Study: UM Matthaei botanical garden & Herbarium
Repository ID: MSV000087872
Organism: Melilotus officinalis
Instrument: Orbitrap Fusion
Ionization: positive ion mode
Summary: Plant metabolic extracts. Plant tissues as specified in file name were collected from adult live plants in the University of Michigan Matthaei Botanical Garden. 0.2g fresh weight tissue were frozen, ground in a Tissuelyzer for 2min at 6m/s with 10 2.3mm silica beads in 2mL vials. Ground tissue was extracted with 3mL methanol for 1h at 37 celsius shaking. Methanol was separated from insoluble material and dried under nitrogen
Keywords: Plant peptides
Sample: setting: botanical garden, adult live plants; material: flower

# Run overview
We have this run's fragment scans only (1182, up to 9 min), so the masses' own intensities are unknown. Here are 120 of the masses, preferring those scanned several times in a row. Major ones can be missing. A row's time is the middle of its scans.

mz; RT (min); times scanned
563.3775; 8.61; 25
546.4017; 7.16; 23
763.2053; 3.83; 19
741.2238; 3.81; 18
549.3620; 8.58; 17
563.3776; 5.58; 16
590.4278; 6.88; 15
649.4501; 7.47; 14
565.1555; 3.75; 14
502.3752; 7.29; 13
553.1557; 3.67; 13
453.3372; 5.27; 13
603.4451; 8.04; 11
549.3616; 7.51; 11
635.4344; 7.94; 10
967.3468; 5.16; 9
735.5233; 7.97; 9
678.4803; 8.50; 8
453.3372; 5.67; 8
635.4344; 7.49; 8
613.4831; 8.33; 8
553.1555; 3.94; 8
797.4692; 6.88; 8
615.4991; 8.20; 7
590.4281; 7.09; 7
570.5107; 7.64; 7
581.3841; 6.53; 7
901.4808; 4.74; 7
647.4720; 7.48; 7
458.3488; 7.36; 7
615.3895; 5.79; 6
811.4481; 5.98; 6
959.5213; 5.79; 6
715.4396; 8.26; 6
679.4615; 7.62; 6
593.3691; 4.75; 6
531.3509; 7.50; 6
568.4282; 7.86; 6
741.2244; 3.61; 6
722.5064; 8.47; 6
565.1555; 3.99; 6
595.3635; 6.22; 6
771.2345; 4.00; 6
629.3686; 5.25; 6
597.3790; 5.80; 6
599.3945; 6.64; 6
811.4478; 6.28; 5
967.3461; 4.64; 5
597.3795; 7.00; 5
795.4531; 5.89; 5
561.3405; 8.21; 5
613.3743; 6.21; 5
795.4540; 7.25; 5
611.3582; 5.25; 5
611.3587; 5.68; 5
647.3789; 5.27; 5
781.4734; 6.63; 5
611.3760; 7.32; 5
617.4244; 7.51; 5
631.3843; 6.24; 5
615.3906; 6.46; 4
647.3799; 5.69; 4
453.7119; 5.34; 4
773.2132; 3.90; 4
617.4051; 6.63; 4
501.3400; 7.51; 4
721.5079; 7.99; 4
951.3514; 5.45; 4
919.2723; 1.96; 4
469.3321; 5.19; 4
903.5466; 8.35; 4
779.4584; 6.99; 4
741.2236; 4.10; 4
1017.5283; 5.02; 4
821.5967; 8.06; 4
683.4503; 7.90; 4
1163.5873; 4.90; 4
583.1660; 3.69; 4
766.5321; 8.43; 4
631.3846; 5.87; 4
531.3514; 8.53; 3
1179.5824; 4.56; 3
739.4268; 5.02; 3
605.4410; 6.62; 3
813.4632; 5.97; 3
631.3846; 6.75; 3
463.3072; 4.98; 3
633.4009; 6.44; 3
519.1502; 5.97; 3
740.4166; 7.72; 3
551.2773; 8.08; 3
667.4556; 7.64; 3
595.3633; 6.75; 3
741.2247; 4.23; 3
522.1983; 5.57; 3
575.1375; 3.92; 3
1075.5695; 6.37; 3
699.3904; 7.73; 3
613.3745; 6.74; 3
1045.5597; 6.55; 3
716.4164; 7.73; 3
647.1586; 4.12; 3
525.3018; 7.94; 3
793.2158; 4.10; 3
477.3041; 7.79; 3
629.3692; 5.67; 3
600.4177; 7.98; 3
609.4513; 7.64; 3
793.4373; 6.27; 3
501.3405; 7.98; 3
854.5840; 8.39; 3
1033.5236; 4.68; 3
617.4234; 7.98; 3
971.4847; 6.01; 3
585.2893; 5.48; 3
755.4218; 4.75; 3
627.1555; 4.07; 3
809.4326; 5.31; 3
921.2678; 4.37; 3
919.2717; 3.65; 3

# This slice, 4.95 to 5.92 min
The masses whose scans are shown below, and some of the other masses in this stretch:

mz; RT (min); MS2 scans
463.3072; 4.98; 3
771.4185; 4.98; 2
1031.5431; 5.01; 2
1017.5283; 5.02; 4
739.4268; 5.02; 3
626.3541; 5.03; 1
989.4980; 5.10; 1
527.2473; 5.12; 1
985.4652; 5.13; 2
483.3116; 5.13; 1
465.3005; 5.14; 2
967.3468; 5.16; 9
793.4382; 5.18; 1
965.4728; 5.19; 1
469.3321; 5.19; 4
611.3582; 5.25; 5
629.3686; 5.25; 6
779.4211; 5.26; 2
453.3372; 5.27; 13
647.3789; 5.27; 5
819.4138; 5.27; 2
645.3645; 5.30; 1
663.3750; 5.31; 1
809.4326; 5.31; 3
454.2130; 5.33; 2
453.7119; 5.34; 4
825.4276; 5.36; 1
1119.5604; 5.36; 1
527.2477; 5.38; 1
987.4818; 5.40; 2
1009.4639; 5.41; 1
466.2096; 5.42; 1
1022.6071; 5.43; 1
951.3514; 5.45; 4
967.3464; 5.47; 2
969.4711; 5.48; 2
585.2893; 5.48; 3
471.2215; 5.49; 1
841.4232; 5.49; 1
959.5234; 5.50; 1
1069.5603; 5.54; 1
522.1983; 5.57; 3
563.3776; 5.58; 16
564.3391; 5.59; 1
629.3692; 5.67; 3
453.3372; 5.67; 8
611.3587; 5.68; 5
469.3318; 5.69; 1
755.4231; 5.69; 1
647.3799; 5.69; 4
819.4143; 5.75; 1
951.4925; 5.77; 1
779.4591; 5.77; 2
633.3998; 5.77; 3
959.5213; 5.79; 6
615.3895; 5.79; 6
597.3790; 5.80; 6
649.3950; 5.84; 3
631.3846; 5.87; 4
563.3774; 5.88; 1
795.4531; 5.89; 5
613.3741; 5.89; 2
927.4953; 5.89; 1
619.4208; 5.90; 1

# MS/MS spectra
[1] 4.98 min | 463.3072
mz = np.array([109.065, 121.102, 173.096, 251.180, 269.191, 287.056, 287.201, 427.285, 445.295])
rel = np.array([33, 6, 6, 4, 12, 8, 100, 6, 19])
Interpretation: Losses from the precursor: H2O to 445.295. Tentative formulas, best first: C27H43O6+, score 0.65; C28H39N4O2+, score 0.35. If C27H43O6+: assigned ions: 445.295 C27H41O5+, 427.285 C27H39O4+, 287.201 C19H27O2+, 269.191 C19H25O+, 251.180 C19H23+, 173.096 C12H13O+, 121.102 C9H13+, 109.065 C7H9O+. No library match.

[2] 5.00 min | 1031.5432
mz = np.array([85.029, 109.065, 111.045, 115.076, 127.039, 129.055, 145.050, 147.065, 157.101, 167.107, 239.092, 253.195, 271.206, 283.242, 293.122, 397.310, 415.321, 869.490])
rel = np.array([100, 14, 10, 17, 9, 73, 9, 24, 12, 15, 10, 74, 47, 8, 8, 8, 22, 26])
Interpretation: The ion is C51H83O21+. Likely class: Steroids and steroid derivatives.
Structure candidates, most likely first: Protodioscin, CC(CCC1(O)OC2CC3C4CC=C5CC(OC6OC(CO)C(OC7OC(C)C(O)C(O)C7O)C(O)C6OC6OC(C)C(O)C(O)C6O)CCC5(C)C4CCC3(C)C2C1C)COC1OC(CO)C(O)C(O)C1O as [M+H-H2O]+ 0.29 | Pseudoprotodioscin, CC1=C(CCC(C)COC2OC(CO)C(O)C(O)C2O)OC2CC3C4CC=C5CC(OC6OC(CO)C(OC7OC(C)C(O)C(O)C7O)C(O)C6OC6OC(C)C(O)C(O)C6O)CCC5(C)C4CCC3(C)C12 as [M+H]+ 0.06 | CC(CCC1(O)OC2CC3C4CC=C5CC(OC6OC(CO)C(O)C(OC7OC(C)C(O)C(O)C7O)C6OC6OC(C)C(O)C(O)C6O)CCC5(C)C4CCC3(C)C2C1C)COC1OC(CO)C(O)C(O)C1O as [M+H-H2O]+ 0.04 | none of these 0.61
Annotated peaks: 85.029 C4H5O2+ | 109.065 C7H9O+ | 111.045 C6H7O2+ | 115.076 C6H11O2+ | 127.039 C6H7O3+ | 129.055 C6H9O3+ | 145.050 C6H9O4+ | 147.065 C6H11O4+ | 157.101 C12H13+ | 167.107 C10H15O2+ | 239.092 C12H15O5+ | 253.195 C19H25+ | 271.206 C19H27O+ | 283.242 C21H31+ | 293.122 C12H21O8+ | 397.310 C27H41O2+ | 415.321 C27H43O3+ | 869.490 C45H73O16+ (loss of C6H10O5)

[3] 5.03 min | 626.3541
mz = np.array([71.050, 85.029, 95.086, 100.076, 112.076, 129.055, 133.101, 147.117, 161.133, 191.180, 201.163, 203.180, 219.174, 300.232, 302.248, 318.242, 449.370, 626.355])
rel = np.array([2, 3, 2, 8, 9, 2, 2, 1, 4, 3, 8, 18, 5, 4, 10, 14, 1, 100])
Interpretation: Losses from the precursor: C12H20O10 to 302.248. Tentative formulas, best first: C32H52NO11+, score 0.63. If C32H52NO11+: fragment formulas: 318.242 C20H32NO2+, 302.248 C20H32NO+, 300.232 C20H30NO+, 219.174 C15H23O+, 203.180 C15H23+, 201.163 C15H21+, 191.180 C14H23+, 161.133 C12H17+, 147.117 C11H15+, 133.101 C10H13+, 129.055 C6H9O3+, 95.086 C7H11+, 85.029 C4H5O2+, 71.050 C4H7O+. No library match.

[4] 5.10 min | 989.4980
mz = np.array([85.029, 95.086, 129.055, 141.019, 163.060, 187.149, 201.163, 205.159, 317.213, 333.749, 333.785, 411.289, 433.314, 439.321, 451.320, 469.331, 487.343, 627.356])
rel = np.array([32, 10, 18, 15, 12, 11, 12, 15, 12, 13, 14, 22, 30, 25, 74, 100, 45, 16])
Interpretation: C48H77O21+; most likely C48H76O21 as [M+H]+. No structure assigned.
Annotated peaks: 85.029 C4H5O2+ | 95.086 C7H11+ | 129.055 C6H9O3+ | 141.019 C6H5O4+ | 163.060 C6H11O5+ | 187.149 C14H19+ | 201.163 C15H21+ | 205.159 C14H21O+ | 411.289 C27H39O3+ | 439.321 C29H43O3+ | 451.320 C30H43O3+ | 469.331 C30H45O4+ | 487.343 C30H47O5+

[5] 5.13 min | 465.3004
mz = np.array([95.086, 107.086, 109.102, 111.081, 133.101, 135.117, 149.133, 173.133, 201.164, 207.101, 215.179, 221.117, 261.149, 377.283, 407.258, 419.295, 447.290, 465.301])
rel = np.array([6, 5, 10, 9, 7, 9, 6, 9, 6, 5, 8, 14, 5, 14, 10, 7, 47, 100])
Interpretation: The ion is C30H41O4+.
Annotated peaks: 95.086 C7H11+ | 107.086 C8H11+ | 109.102 C8H13+ | 111.081 C7H11O+ | 133.101 C10H13+ | 135.117 C10H15+ | 149.133 C11H17+ | 173.133 C13H17+ | 201.164 C15H21+ | 207.101 C12H15O3+ | 215.179 C16H23+ | 221.117 C13H17O3+ | 261.149 C16H21O3+ | 377.283 C27H37O+ (loss of C3H4O3) | 407.258 C27H35O3+ (loss of C3H6O) | 419.295 C29H39O2+ (loss of CH2O2) | 447.290 C30H39O3+ (loss of H2O) | 465.301 precursor

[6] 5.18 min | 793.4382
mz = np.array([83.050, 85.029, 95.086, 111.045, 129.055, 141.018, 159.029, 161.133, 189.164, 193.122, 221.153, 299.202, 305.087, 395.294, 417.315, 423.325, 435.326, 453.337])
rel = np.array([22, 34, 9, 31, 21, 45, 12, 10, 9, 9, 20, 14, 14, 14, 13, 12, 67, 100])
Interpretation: The ion is C42H65O14+.
Annotated peaks: 83.050 C5H7O+ | 85.029 C4H5O2+ | 95.086 C7H11+ | 111.045 C6H7O2+ | 129.055 C6H9O3+ | 141.018 C6H5O4+ | 159.029 C6H7O5+ | 161.133 C12H17+ | 189.164 C14H21+ | 193.122 C12H17O2+ | 221.153 C14H21O2+ | 299.202 C20H27O2+ | 305.087 C12H17O9+ | 395.294 C27H39O2+ | 417.315 C30H41O+ | 423.325 C29H43O2+ | 435.326 C30H43O2+ | 453.337 C30H45O3+

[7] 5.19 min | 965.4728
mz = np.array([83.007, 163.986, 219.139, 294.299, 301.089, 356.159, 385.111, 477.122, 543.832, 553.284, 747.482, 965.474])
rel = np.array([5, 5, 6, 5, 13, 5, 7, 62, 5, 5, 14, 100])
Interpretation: C47H74NaO19+; most likely C47H74O19 as [M+Na]+. No structure assigned.
Annotated peaks: 219.139 C14H19O2+ | 301.089 C11H18NaO8+ | 477.122 C17H26NaO14+ | 965.474 precursor

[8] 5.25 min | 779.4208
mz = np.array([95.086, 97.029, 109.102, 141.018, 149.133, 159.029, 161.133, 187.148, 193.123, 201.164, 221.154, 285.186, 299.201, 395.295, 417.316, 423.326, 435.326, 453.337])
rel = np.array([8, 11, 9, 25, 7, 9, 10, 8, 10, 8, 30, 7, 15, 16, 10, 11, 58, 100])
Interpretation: The ion is C41H63O14+.
Annotated peaks: 95.086 C7H11+ | 97.029 C5H5O2+ | 109.102 C8H13+ | 141.018 C6H5O4+ | 149.133 C11H17+ | 159.029 C6H7O5+ | 161.133 C12H17+ | 187.148 C14H19+ | 193.123 C12H17O2+ | 201.164 C15H21+ | 221.154 C14H21O2+ | 285.186 C19H25O2+ | 299.201 C20H27O2+ | 395.295 C27H39O2+ | 417.316 C30H41O+ | 423.326 C29H43O2+ | 435.326 C30H43O2+ | 453.337 C30H45O3+

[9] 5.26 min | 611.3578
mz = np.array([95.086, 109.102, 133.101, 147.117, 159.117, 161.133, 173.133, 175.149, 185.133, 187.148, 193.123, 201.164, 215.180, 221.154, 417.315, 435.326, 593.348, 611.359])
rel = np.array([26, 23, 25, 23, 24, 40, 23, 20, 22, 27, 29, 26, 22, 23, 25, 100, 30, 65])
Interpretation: The ion is C36H51O8+. Another ion of the same compound would help confirm this.
Annotated peaks: 95.086 C7H11+ | 109.102 C8H13+ | 133.101 C10H13+ | 147.117 C11H15+ | 159.117 C12H15+ | 161.133 C12H17+ | 173.133 C13H17+ | 175.149 C13H19+ | 185.133 C14H17+ | 187.148 C14H19+ | 193.123 C12H17O2+ | 201.164 C15H21+ | 215.180 C16H23+ | 221.154 C14H21O2+ | 417.315 C30H41O+ (loss of C6H10O7) | 435.326 C30H43O2+ (loss of C6H8O6) | 593.348 C36H49O7+ (loss of H2O) | 611.359 precursor

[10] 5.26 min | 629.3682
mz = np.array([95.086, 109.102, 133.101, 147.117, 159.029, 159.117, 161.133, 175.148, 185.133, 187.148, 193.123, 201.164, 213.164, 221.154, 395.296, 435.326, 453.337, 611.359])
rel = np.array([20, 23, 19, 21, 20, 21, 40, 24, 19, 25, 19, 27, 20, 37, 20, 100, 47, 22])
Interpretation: The ion is C36H53O9+.
Annotated peaks: 95.086 C7H11+ | 109.102 C8H13+ | 133.101 C10H13+ | 147.117 C11H15+ | 159.029 C6H7O5+ | 159.117 C12H15+ | 161.133 C12H17+ | 175.148 C13H19+ | 185.133 C14H17+ | 187.148 C14H19+ | 193.123 C12H17O2+ | 201.164 C15H21+ | 213.164 C16H21+ | 221.154 C14H21O2+ | 395.296 C27H39O2+ | 435.326 C30H43O2+ (loss of C6H10O7) | 453.337 C30H45O3+ (loss of C6H8O6) | 611.359 C36H51O8+ (loss of H2O)

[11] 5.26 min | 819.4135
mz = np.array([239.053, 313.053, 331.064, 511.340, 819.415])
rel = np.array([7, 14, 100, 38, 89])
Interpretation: C41H64NaO15+; most likely C41H64O15 as [M+Na]+. No structure assigned.
Annotated peaks: 239.053 C9H12NaO6+ | 313.053 C11H14NaO9+ | 331.064 C11H16NaO10+ | 819.415 precursor

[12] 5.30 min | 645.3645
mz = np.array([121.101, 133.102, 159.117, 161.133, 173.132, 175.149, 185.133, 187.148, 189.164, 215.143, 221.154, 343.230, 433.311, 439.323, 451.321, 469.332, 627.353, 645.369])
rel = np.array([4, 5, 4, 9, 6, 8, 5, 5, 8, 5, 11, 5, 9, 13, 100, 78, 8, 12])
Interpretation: The ion is C36H53O10+.
Annotated peaks: 121.101 C9H13+ | 133.102 C10H13+ | 159.117 C12H15+ | 161.133 C12H17+ | 173.132 C13H17+ | 175.149 C13H19+ | 185.133 C14H17+ | 187.148 C14H19+ | 189.164 C14H21+ | 215.143 C15H19O+ | 221.154 C14H21O2+ | 433.311 C30H41O2+ | 439.323 C29H43O3+ | 451.321 C30H43O3+ (loss of C6H10O7) | 469.332 C30H45O4+ (loss of C6H8O6) | 627.353 C36H51O9+ (loss of H2O) | 645.369 precursor

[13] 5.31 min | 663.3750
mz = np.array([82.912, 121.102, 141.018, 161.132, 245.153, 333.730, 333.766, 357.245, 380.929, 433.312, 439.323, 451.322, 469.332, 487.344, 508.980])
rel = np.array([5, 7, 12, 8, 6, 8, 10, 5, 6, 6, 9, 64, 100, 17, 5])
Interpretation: C36H55O11+; most likely C36H54O11 as [M+H]+. No structure assigned.
Structure candidates for C36H54O11 [M+H]+, most likely first: CC1(C(=O)O)CCC2(C)CCC3(C)C(=CC(=O)C4C5(C)CCC(OC6OC(C(=O)O)C(O)C(O)C6O)C(C)(CO)C5CCC43C)C2C1 (in silico) 0.16 | none of these 0.84
Annotated peaks: 121.102 C9H13+ | 141.018 C6H5O4+ | 161.132 C12H17+ | 245.153 C16H21O2+ | 433.312 C30H41O2+ | 439.323 C29H43O3+ | 451.322 C30H43O3+ | 469.332 C30H45O4+ (loss of C6H10O7) | 487.344 C30H47O5+ (loss of C6H8O6)

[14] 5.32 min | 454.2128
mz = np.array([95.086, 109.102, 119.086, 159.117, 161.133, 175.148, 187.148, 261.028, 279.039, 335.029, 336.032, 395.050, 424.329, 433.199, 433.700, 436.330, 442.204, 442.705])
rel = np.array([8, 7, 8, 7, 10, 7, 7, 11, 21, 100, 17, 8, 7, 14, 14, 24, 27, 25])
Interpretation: By mass alone: 161.133 C12H17+, 159.117 C12H15+, 119.086 C9H11+, 109.102 C8H13+, 95.086 C7H11+. No formula scored well. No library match.

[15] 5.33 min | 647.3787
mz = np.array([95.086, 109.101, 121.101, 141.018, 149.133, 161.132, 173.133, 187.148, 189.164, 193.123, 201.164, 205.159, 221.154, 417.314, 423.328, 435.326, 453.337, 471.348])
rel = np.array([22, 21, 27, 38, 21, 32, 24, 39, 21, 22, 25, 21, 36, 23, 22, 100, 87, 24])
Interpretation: The ion is C36H55O10+.
Annotated peaks: 95.086 C7H11+ | 109.101 C8H13+ | 121.101 C9H13+ | 141.018 C6H5O4+ | 149.133 C11H17+ | 161.132 C12H17+ | 173.133 C13H17+ | 187.148 C14H19+ | 189.164 C14H21+ | 193.123 C12H17O2+ | 201.164 C15H21+ | 205.159 C14H21O+ | 221.154 C14H21O2+ | 417.314 C30H41O+ | 423.328 C29H43O2+ | 435.326 C30H43O2+ | 453.337 C30H45O3+ (loss of C6H10O7) | 471.348 C30H47O4+ (loss of C6H8O6)

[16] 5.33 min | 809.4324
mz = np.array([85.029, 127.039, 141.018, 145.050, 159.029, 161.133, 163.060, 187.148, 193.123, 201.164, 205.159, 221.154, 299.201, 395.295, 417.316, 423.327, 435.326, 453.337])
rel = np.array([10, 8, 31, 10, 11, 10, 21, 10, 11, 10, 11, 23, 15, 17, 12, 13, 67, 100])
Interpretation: The ion is C42H65O15+.
Annotated peaks: 85.029 C4H5O2+ | 127.039 C6H7O3+ | 141.018 C6H5O4+ | 145.050 C6H9O4+ | 159.029 C6H7O5+ | 161.133 C12H17+ | 163.060 C6H11O5+ | 187.148 C14H19+ | 193.123 C12H17O2+ | 201.164 C15H21+ | 205.159 C14H21O+ | 221.154 C14H21O2+ | 299.201 C20H27O2+ | 395.295 C27H39O2+ | 417.316 C30H41O+ | 423.327 C29H43O2+ | 435.326 C30H43O2+ | 453.337 C30H45O3+

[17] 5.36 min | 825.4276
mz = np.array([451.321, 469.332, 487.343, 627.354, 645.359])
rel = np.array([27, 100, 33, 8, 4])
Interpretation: C42H65O16+; most likely C42H64O16 as [M+H]+. No structure assigned.
Annotated peaks: 451.321 C30H43O3+ | 469.332 C30H45O4+ | 487.343 C30H47O5+ | 627.354 C36H51O9+ (loss of C6H14O7)

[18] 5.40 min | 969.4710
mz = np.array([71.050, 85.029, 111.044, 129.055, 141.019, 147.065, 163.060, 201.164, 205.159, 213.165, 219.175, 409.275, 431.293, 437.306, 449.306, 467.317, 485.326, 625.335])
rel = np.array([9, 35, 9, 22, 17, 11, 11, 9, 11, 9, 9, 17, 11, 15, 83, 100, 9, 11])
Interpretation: C48H73O20+; most likely C48H72O20 as [M+H]+. No structure assigned.
Annotated peaks: 71.050 C4H7O+ | 85.029 C4H5O2+ | 111.044 C6H7O2+ | 129.055 C6H9O3+ | 141.019 C6H5O4+ | 147.065 C6H11O4+ | 163.060 C6H11O5+ | 201.164 C15H21+ | 205.159 C14H21O+ | 213.165 C16H21+ | 219.175 C15H23O+ | 409.275 C27H37O3+ | 431.293 C30H39O2+ | 437.306 C29H41O3+ | 449.306 C30H41O3+ | 467.317 C30H43O4+ | 485.326 C30H45O5+ | 625.335 C36H49O9+

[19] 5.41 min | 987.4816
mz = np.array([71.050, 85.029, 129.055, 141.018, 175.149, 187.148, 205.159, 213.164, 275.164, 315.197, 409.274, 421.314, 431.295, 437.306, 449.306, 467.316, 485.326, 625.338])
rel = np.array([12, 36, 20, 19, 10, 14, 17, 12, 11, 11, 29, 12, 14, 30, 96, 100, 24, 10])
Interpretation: C48H75O21+; most likely C48H74O21 as [M+H]+. No structure assigned.
Annotated peaks: 71.050 C4H7O+ | 85.029 C4H5O2+ | 129.055 C6H9O3+ | 141.018 C6H5O4+ | 175.149 C13H19+ | 187.148 C14H19+ | 205.159 C14H21O+ | 213.164 C16H21+ | 275.164 C17H23O3+ | 315.197 C20H27O3+ | 409.274 C27H37O3+ | 431.295 C30H39O2+ | 437.306 C29H41O3+ | 449.306 C30H41O3+ | 467.316 C30H43O4+ | 485.326 C30H45O5+ | 625.338 C36H49O9+

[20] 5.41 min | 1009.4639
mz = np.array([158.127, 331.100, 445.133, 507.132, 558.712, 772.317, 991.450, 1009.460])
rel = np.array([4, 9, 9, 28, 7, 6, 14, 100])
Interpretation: Appears at about the same time as scan 19, and together they fit one molecule, C48H74O21, as [M+H]+ there and [M+Na]+ here. That would make the ion C48H74NaO21+.
Annotated peaks: 331.100 C12H20NaO9+ | 991.450 C48H72NaO20+ (loss of H2O) | 1009.460 precursor

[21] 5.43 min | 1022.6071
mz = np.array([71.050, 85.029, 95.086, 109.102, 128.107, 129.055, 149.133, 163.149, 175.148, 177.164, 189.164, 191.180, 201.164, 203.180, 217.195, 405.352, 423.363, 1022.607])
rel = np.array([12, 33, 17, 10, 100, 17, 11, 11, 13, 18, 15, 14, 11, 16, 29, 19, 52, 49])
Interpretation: By mass alone: 163.149 C12H19+, 149.133 C11H17+, 129.055 C6H9O3+, 128.107 C7H14NO+, 109.102 C8H13+, 95.086 C7H11+, 85.029 C4H5O2+, 71.050 C4H7O+. No formula scored well. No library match.

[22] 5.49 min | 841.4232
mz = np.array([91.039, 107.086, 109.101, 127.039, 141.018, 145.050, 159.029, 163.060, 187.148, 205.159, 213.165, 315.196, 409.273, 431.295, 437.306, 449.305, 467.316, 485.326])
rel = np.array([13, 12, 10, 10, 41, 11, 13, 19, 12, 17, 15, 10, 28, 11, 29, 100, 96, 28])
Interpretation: C42H65O17+; most likely C42H64O17 as [M+H]+. No structure assigned.
Structure candidates for C42H64O17 [M+H]+, most likely first: CC1(C(=O)O)CC(=O)C2(C)CCC3(C)C(=CC(O)C4C5(C)CCC(OC6OC(C(=O)O)C(O)C(O)C6OC6OC(CO)C(O)C(O)C6O)C(C)(CO)C5CCC43C)C2C1 0.10 | none of these 0.90
Annotated peaks: 91.039 C3H7O3+ | 107.086 C8H11+ | 109.101 C8H13+ | 127.039 C6H7O3+ | 141.018 C6H5O4+ | 145.050 C6H9O4+ | 159.029 C6H7O5+ | 163.060 C6H11O5+ | 187.148 C14H19+ | 205.159 C14H21O+ | 213.165 C16H21+ | 315.196 C20H27O3+ | 409.273 C27H37O3+ | 431.295 C30H39O2+ | 437.306 C29H41O3+ | 449.305 C30H41O3+ | 467.316 C30H43O4+ | 485.326 C30H45O5+

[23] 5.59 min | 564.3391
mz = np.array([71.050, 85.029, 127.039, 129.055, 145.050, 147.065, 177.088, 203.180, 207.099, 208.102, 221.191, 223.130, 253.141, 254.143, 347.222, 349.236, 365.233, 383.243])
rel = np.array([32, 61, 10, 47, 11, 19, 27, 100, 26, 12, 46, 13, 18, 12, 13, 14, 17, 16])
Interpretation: C27H50NO11+; most likely C27H46O11 as [M+NH4]+. No structure assigned.
Structure candidates for C27H46O11 [M+NH4]+, most likely first: C=C1C(OC2OC(CO)C(O)C(O)C2O)CCC2(C)CCC(C(C)(C)OC3OC(C)C(O)C(O)C3O)CC12 0.12 | C=C1C(OC2OC(CO)C(O)C(O)C2O)CCC2C(C)CC(C(C)(C)OC3OC(C)C(O)C(O)C3O)CC12 0.03 | none of these 0.85
Annotated peaks: 71.050 C4H7O+ | 85.029 C4H5O2+ | 127.039 C6H7O3+ | 129.055 C6H9O3+ | 145.050 C6H9O4+ | 147.065 C6H11O4+ | 203.180 C15H23+ | 221.191 C15H25O+ | 383.243 C21H35O6+ (loss of C6H15NO5)

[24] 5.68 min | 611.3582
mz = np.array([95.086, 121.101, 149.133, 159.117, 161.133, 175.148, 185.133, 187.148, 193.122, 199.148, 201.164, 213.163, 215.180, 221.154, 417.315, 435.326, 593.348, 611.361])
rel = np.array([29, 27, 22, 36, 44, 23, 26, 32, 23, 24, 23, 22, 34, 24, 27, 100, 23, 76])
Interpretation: The ion is C36H51O8+. Another ion of the same compound would help confirm this.
Annotated peaks: 95.086 C7H11+ | 121.101 C9H13+ | 149.133 C11H17+ | 159.117 C12H15+ | 161.133 C12H17+ | 175.148 C13H19+ | 185.133 C14H17+ | 187.148 C14H19+ | 193.122 C12H17O2+ | 199.148 C15H19+ | 201.164 C15H21+ | 213.163 C16H21+ | 215.180 C16H23+ | 221.154 C14H21O2+ | 417.315 C30H41O+ (loss of C6H10O7) | 435.326 C30H43O2+ (loss of C6H8O6) | 593.348 C36H49O7+ (loss of H2O) | 611.361 precursor

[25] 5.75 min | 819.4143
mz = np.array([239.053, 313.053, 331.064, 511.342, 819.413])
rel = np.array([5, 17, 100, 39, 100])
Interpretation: C41H64NaO15+; most likely C41H64O15 as [M+Na]+. No structure assigned.
Annotated peaks: 239.053 C9H12NaO6+ | 313.053 C11H14NaO9+ | 331.064 C11H16NaO10+ | 819.413 precursor

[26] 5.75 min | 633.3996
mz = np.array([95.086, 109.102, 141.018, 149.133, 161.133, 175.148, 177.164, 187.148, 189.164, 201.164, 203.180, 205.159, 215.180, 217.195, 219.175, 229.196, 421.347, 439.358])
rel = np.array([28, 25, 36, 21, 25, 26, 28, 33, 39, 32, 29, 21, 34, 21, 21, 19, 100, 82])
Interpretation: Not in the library, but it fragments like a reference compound (CC(=O)OCC1(C)C(OC(C)=O)CCC2(C)CC3CCC4=C(CC(=O)C5C4(C)CCC(OC(C)=O)C5(C)C)CC3(C)CC21) offset by +34.0055 = +H2O2. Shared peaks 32, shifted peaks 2. Likely C36H56O9, observed as [M+H]+. Treat the relationship as a lead only.
Annotated peaks: 95.086 C7H11+ | 109.102 C8H13+ | 141.018 C6H5O4+ | 149.133 C11H17+ | 161.133 C12H17+ | 175.148 C13H19+ | 177.164 C13H21+ | 187.148 C14H19+ | 189.164 C14H21+ | 201.164 C15H21+ | 203.180 C15H23+ | 215.180 C16H23+ | 217.195 C16H25+ | 219.175 C15H23O+ | 229.196 C17H25+ | 439.358 C30H47O2+ (loss of C6H10O7)

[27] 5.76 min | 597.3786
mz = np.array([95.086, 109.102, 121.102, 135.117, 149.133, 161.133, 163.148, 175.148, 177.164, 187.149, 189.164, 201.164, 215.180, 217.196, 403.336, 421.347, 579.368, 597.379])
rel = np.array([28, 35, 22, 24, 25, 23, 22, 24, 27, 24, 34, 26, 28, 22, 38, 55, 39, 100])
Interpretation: Appears at about the same time as scan 26, and the two masses fit one molecule, C36H56O9, as [M+H]+ there and [M+H-2H2O]+ here. So this ion is probably C36H53O7+.
Annotated peaks: 95.086 C7H11+ | 109.102 C8H13+ | 121.102 C9H13+ | 135.117 C10H15+ | 149.133 C11H17+ | 161.133 C12H17+ | 163.148 C12H19+ | 175.148 C13H19+ | 177.164 C13H21+ | 187.149 C14H19+ | 189.164 C14H21+ | 201.164 C15H21+ | 215.180 C16H23+ | 217.196 C16H25+ | 403.336 C30H43+ (loss of C6H10O7) | 421.347 C30H45O+ (loss of C6H8O6) | 579.368 C36H51O6+ (loss of H2O) | 597.379 precursor

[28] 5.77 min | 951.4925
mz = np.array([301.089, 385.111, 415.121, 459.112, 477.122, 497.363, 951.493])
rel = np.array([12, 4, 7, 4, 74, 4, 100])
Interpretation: C47H76NaO18+; most likely C47H76O18 as [M+Na]+. No structure assigned.
Structure candidates for C47H76O18 [M+Na]+, most likely first: CC1OC(OC2C(OC3C(OC4CCC5(C)C(CCC6(C)C5CC=C5C7CC(C)(CO)CC(O)C7(C)CCC56C)C4(C)CO)OC(C(=O)O)C(O)C3O)OCC(O)C2O)C(O)C(O)C1O 0.20 | CC1OC(OC2C(OC3C(OC4CCC5(C)C(CCC6(C)C5CC=C5C7CC(C)(C)C(O)C(O)C7(C)CCC56C)C4(C)CO)OC(C(=O)O)C(O)C3O)OCC(O)C2O)C(O)C(O)C1O 0.03 | none of these 0.77
Annotated peaks: 301.089 C11H18NaO8+ | 385.111 C15H22NaO10+ | 415.121 C16H24NaO11+ | 951.493 precursor

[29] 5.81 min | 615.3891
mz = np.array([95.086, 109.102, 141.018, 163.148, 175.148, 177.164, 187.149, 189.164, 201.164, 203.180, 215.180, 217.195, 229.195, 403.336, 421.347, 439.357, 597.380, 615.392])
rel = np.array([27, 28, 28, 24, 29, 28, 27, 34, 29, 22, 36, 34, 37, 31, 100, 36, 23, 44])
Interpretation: Elutes with scan 26, and the two masses fit one molecule, C36H56O9, as [M+H]+ there and [M+H-H2O]+ here. So this ion is probably C36H55O8+.
Annotated peaks: 95.086 C7H11+ | 109.102 C8H13+ | 141.018 C6H5O4+ | 163.148 C12H19+ | 175.148 C13H19+ | 177.164 C13H21+ | 187.149 C14H19+ | 189.164 C14H21+ | 201.164 C15H21+ | 203.180 C15H23+ | 215.180 C16H23+ | 217.195 C16H25+ | 229.195 C17H25+ | 421.347 C30H45O+ (loss of C6H10O7) | 439.357 C30H47O2+ (loss of C6H8O6) | 597.380 C36H53O7+ (loss of H2O) | 615.392 precursor

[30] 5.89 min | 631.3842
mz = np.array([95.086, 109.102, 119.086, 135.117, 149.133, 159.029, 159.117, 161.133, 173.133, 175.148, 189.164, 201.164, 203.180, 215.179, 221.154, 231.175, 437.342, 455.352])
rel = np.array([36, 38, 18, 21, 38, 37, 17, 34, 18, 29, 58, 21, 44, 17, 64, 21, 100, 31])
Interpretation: Level 3: related to the [M+H]+ ion of a known compound, CC(=O)OCC1(C)C(OC(C)=O)CCC2(C)CC3CCC4C(=CC(=O)C5C(C)(C)C(OC(C)=O)CCC45C)CC3(C)CC21, with +O2 (+31.9898 Da). (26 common, 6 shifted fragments) Ion C36H55O9+, neutral C36H54O9. The formula is firmer than the structure.
Annotated peaks: 95.086 C7H11+ | 109.102 C8H13+ | 119.086 C9H11+ | 135.117 C10H15+ | 149.133 C11H17+ | 159.117 C12H15+ | 161.133 C12H17+ | 173.133 C13H17+ | 175.148 C13H19+ | 189.164 C14H21+ | 201.164 C15H21+ | 203.180 C15H23+ | 215.179 C16H23+ | 221.154 C14H21O2+ | 437.342 C30H45O2+ (loss of C6H10O7) | 455.352 C30H47O3+ (loss of C6H8O6)

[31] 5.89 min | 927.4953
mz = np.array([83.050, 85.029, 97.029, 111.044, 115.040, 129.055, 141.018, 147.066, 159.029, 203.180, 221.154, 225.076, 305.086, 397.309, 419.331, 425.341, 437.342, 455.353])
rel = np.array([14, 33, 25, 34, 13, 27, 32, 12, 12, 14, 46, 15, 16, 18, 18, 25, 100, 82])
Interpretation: The ion is C47H75O18+.
Annotated peaks: 83.050 C5H7O+ | 85.029 C4H5O2+ | 97.029 C5H5O2+ | 111.044 C6H7O2+ | 115.040 C5H7O3+ | 129.055 C6H9O3+ | 141.018 C6H5O4+ | 147.066 C6H11O4+ | 159.029 C6H7O5+ | 203.180 C15H23+ | 221.154 C14H21O2+ | 225.076 C11H13O5+ | 305.086 C12H17O9+ | 397.309 C27H41O2+ | 419.331 C30H43O+ | 425.341 C29H45O2+ | 437.342 C30H45O2+ | 455.353 C30H47O3+

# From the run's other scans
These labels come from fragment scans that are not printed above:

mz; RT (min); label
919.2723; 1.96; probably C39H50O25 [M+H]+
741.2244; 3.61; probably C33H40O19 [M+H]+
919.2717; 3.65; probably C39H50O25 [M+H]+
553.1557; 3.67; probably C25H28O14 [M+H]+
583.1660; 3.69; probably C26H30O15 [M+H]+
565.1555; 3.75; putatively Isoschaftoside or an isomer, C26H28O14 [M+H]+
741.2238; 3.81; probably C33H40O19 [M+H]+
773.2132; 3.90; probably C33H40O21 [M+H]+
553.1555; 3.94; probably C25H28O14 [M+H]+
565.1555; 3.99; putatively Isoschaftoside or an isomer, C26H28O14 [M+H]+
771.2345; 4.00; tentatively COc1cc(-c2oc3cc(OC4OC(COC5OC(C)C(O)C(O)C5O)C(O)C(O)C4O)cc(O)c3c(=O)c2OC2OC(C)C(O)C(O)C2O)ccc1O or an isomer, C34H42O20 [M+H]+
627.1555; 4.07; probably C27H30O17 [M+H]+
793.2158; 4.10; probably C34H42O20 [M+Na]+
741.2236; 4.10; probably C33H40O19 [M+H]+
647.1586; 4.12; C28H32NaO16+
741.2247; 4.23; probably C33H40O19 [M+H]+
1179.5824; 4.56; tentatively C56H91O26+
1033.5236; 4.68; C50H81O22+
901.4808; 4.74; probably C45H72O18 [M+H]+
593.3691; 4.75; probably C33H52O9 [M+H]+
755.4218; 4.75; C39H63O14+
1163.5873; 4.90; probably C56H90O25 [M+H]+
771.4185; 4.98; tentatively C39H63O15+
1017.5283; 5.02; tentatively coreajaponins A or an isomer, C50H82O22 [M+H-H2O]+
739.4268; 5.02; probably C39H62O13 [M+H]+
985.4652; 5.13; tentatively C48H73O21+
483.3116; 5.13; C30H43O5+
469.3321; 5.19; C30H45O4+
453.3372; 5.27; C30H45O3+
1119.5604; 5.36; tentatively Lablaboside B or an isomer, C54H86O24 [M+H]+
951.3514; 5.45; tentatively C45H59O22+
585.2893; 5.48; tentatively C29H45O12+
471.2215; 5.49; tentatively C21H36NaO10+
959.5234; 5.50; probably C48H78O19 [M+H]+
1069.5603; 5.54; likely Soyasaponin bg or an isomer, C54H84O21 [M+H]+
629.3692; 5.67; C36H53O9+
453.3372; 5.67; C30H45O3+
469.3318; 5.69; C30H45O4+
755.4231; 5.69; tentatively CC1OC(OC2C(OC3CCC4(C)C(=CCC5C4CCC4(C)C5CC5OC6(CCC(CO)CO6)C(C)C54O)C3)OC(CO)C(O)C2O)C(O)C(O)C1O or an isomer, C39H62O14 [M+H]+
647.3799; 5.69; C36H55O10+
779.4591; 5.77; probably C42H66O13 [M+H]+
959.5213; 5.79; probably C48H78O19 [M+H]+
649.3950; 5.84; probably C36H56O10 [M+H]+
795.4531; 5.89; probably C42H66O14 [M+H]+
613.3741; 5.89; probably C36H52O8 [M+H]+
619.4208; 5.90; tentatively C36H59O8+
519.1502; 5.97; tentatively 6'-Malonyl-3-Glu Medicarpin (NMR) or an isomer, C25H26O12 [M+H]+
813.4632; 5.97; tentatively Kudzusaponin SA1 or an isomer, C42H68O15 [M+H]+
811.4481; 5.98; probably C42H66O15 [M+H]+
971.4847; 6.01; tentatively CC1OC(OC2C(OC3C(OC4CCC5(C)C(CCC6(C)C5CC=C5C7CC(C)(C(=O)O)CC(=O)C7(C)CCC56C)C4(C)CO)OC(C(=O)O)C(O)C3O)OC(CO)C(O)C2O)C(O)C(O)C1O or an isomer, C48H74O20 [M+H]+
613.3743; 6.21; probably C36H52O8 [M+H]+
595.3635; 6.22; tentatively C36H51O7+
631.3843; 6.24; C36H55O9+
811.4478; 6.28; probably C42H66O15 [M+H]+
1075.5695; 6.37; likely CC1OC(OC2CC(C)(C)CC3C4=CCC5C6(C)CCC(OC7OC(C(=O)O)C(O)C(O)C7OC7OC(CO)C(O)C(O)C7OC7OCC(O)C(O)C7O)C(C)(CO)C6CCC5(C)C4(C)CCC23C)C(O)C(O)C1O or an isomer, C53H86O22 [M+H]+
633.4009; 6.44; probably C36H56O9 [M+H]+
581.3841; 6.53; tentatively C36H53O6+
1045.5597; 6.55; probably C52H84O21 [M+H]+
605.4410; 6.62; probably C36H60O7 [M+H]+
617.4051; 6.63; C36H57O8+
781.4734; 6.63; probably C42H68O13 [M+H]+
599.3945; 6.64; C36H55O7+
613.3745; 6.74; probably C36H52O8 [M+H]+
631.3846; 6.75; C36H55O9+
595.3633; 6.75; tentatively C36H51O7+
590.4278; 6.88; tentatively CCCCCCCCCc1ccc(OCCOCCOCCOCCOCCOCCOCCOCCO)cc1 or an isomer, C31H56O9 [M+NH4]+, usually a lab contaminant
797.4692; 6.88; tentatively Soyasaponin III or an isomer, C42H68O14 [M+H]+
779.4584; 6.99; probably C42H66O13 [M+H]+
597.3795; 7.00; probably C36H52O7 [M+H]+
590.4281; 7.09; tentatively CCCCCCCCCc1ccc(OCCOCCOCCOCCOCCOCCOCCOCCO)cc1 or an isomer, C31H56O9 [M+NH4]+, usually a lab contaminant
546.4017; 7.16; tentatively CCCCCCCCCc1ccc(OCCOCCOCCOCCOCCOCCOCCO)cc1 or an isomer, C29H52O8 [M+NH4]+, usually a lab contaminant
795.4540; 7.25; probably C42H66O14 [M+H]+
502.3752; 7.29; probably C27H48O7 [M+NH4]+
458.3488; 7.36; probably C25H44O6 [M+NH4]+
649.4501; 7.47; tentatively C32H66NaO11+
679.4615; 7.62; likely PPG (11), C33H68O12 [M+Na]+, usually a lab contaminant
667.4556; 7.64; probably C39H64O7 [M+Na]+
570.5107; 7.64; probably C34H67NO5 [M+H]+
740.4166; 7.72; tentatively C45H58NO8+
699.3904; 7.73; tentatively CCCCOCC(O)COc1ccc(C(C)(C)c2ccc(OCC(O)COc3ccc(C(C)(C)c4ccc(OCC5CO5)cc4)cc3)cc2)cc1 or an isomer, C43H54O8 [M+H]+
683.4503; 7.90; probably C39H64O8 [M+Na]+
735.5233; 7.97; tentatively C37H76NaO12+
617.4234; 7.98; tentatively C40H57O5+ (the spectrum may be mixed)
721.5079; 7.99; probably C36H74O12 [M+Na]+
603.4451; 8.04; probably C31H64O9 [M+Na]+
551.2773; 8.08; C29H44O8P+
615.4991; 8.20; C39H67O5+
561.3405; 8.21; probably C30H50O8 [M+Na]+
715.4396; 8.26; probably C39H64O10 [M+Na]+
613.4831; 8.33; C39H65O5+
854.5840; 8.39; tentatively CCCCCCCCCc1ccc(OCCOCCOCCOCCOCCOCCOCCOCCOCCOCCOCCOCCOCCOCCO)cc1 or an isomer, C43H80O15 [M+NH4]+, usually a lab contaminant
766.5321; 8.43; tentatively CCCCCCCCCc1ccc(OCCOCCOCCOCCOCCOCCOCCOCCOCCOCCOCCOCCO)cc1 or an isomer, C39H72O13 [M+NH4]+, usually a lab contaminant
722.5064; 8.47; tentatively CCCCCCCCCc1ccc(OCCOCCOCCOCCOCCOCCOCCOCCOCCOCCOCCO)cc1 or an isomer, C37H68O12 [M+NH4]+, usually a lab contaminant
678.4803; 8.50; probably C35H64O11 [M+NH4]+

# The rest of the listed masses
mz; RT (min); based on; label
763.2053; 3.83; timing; probably [M+Na]+ of the molecule that gives 741.2238 (C33H40O19)
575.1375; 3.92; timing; probably [M+Na]+ of the molecule that gives 553.1555 (C25H28O14)
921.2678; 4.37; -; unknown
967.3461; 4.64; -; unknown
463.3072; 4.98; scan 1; unknown
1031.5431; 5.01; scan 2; C51H83O21+
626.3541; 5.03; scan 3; unknown
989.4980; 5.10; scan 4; probably C48H76O21 [M+H]+
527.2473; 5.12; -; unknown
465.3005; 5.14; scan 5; C30H41O4+
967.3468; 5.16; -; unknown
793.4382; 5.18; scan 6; C42H65O14+
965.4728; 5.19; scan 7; probably C47H74O19 [M+Na]+
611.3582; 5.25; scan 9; probably C36H51O8+
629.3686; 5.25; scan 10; C36H53O9+
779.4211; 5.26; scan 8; C41H63O14+
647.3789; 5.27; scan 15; C36H55O10+
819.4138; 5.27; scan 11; probably C41H64O15 [M+Na]+
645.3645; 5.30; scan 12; C36H53O10+
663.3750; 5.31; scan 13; probably C36H54O11 [M+H]+
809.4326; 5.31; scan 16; C42H65O15+
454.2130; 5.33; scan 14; unknown
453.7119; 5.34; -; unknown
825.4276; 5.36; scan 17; probably C42H64O16 [M+H]+
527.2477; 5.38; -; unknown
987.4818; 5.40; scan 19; probably C48H74O21 [M+H]+
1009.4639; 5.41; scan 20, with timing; probably [M+Na]+ of the molecule that gives 987.4818 (C48H74O21)
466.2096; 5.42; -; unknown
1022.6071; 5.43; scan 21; unknown
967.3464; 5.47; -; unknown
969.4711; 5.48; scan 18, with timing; probably [M+H-H2O]+ of the molecule that gives 987.4818 (C48H74O21)
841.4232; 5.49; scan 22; probably C42H64O17 [M+H]+
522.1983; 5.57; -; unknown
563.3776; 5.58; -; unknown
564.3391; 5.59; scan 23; probably C27H46O11 [M+NH4]+
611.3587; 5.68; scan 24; probably C36H51O8+
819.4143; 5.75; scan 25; probably C41H64O15 [M+Na]+
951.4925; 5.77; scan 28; probably C47H76O18 [M+Na]+
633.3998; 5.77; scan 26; probably C36H56O9 [M+H]+
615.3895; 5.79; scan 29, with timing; probably [M+H-H2O]+ of the molecule that gives 633.3998 (C36H56O9)
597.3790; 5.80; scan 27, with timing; probably [M+H-2H2O]+ of the molecule that gives 633.3998 (C36H56O9)
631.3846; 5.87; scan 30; probably C36H54O9 [M+H]+
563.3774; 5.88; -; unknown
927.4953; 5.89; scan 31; C47H75O18+
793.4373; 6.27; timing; probably [M+H-H2O]+ of the molecule that gives 811.4478 (C42H66O15)
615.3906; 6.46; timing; probably [M+H-H2O]+ of the molecule that gives 633.4009 (C36H56O9)
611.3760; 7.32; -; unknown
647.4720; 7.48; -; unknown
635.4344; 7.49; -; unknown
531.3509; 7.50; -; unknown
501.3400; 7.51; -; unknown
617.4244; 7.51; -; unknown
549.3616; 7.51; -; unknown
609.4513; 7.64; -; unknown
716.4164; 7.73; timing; probably [M+NH4]+ of the molecule that gives 699.3904 (C43H54O8)
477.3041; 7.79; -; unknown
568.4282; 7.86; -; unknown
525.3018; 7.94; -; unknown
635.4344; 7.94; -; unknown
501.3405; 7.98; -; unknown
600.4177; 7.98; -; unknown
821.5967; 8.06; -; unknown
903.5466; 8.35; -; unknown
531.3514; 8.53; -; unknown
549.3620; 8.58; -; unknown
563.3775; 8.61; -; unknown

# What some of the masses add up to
- At 3.81 min, 2 masses probably come from one molecule, C33H40O19: 741.2238 [M+H]+ and 763.2053 [M+Na]+.
- At 3.94 min, 2 masses probably come from one molecule, C25H28O14: 553.1555 [M+H]+ and 575.1375 [M+Na]+.
- At 5.40 min, 3 masses probably come from one molecule, C48H74O21: 987.4818 [M+H]+, 1009.4639 [M+Na]+ and 969.4711 [M+H-H2O]+.
- At 5.77 min, 3 masses probably come from one molecule, C36H56O9: 633.3998 [M+H]+, 615.3895 [M+H-H2O]+ and 597.3790 [M+H-2H2O]+.
- At 6.28 min, 2 masses probably come from one molecule, C42H66O15: 811.4478 [M+H]+ and 793.4373 [M+H-H2O]+.
- At 6.44 min, 2 masses probably come from one molecule, C36H56O9: 633.4009 [M+H]+ and 615.3906 [M+H-H2O]+.
- At 7.73 min, 2 masses probably come from one molecule, tentatively CCCCOCC(O)COc1ccc(C(C)(C)c2ccc(OCC(O)COc3ccc(C(C)(C)c4ccc(OCC5CO5)cc4)cc3)cc2)cc1 or an isomer (C43H54O8): 699.3904 [M+H]+ and 716.4164 [M+NH4]+.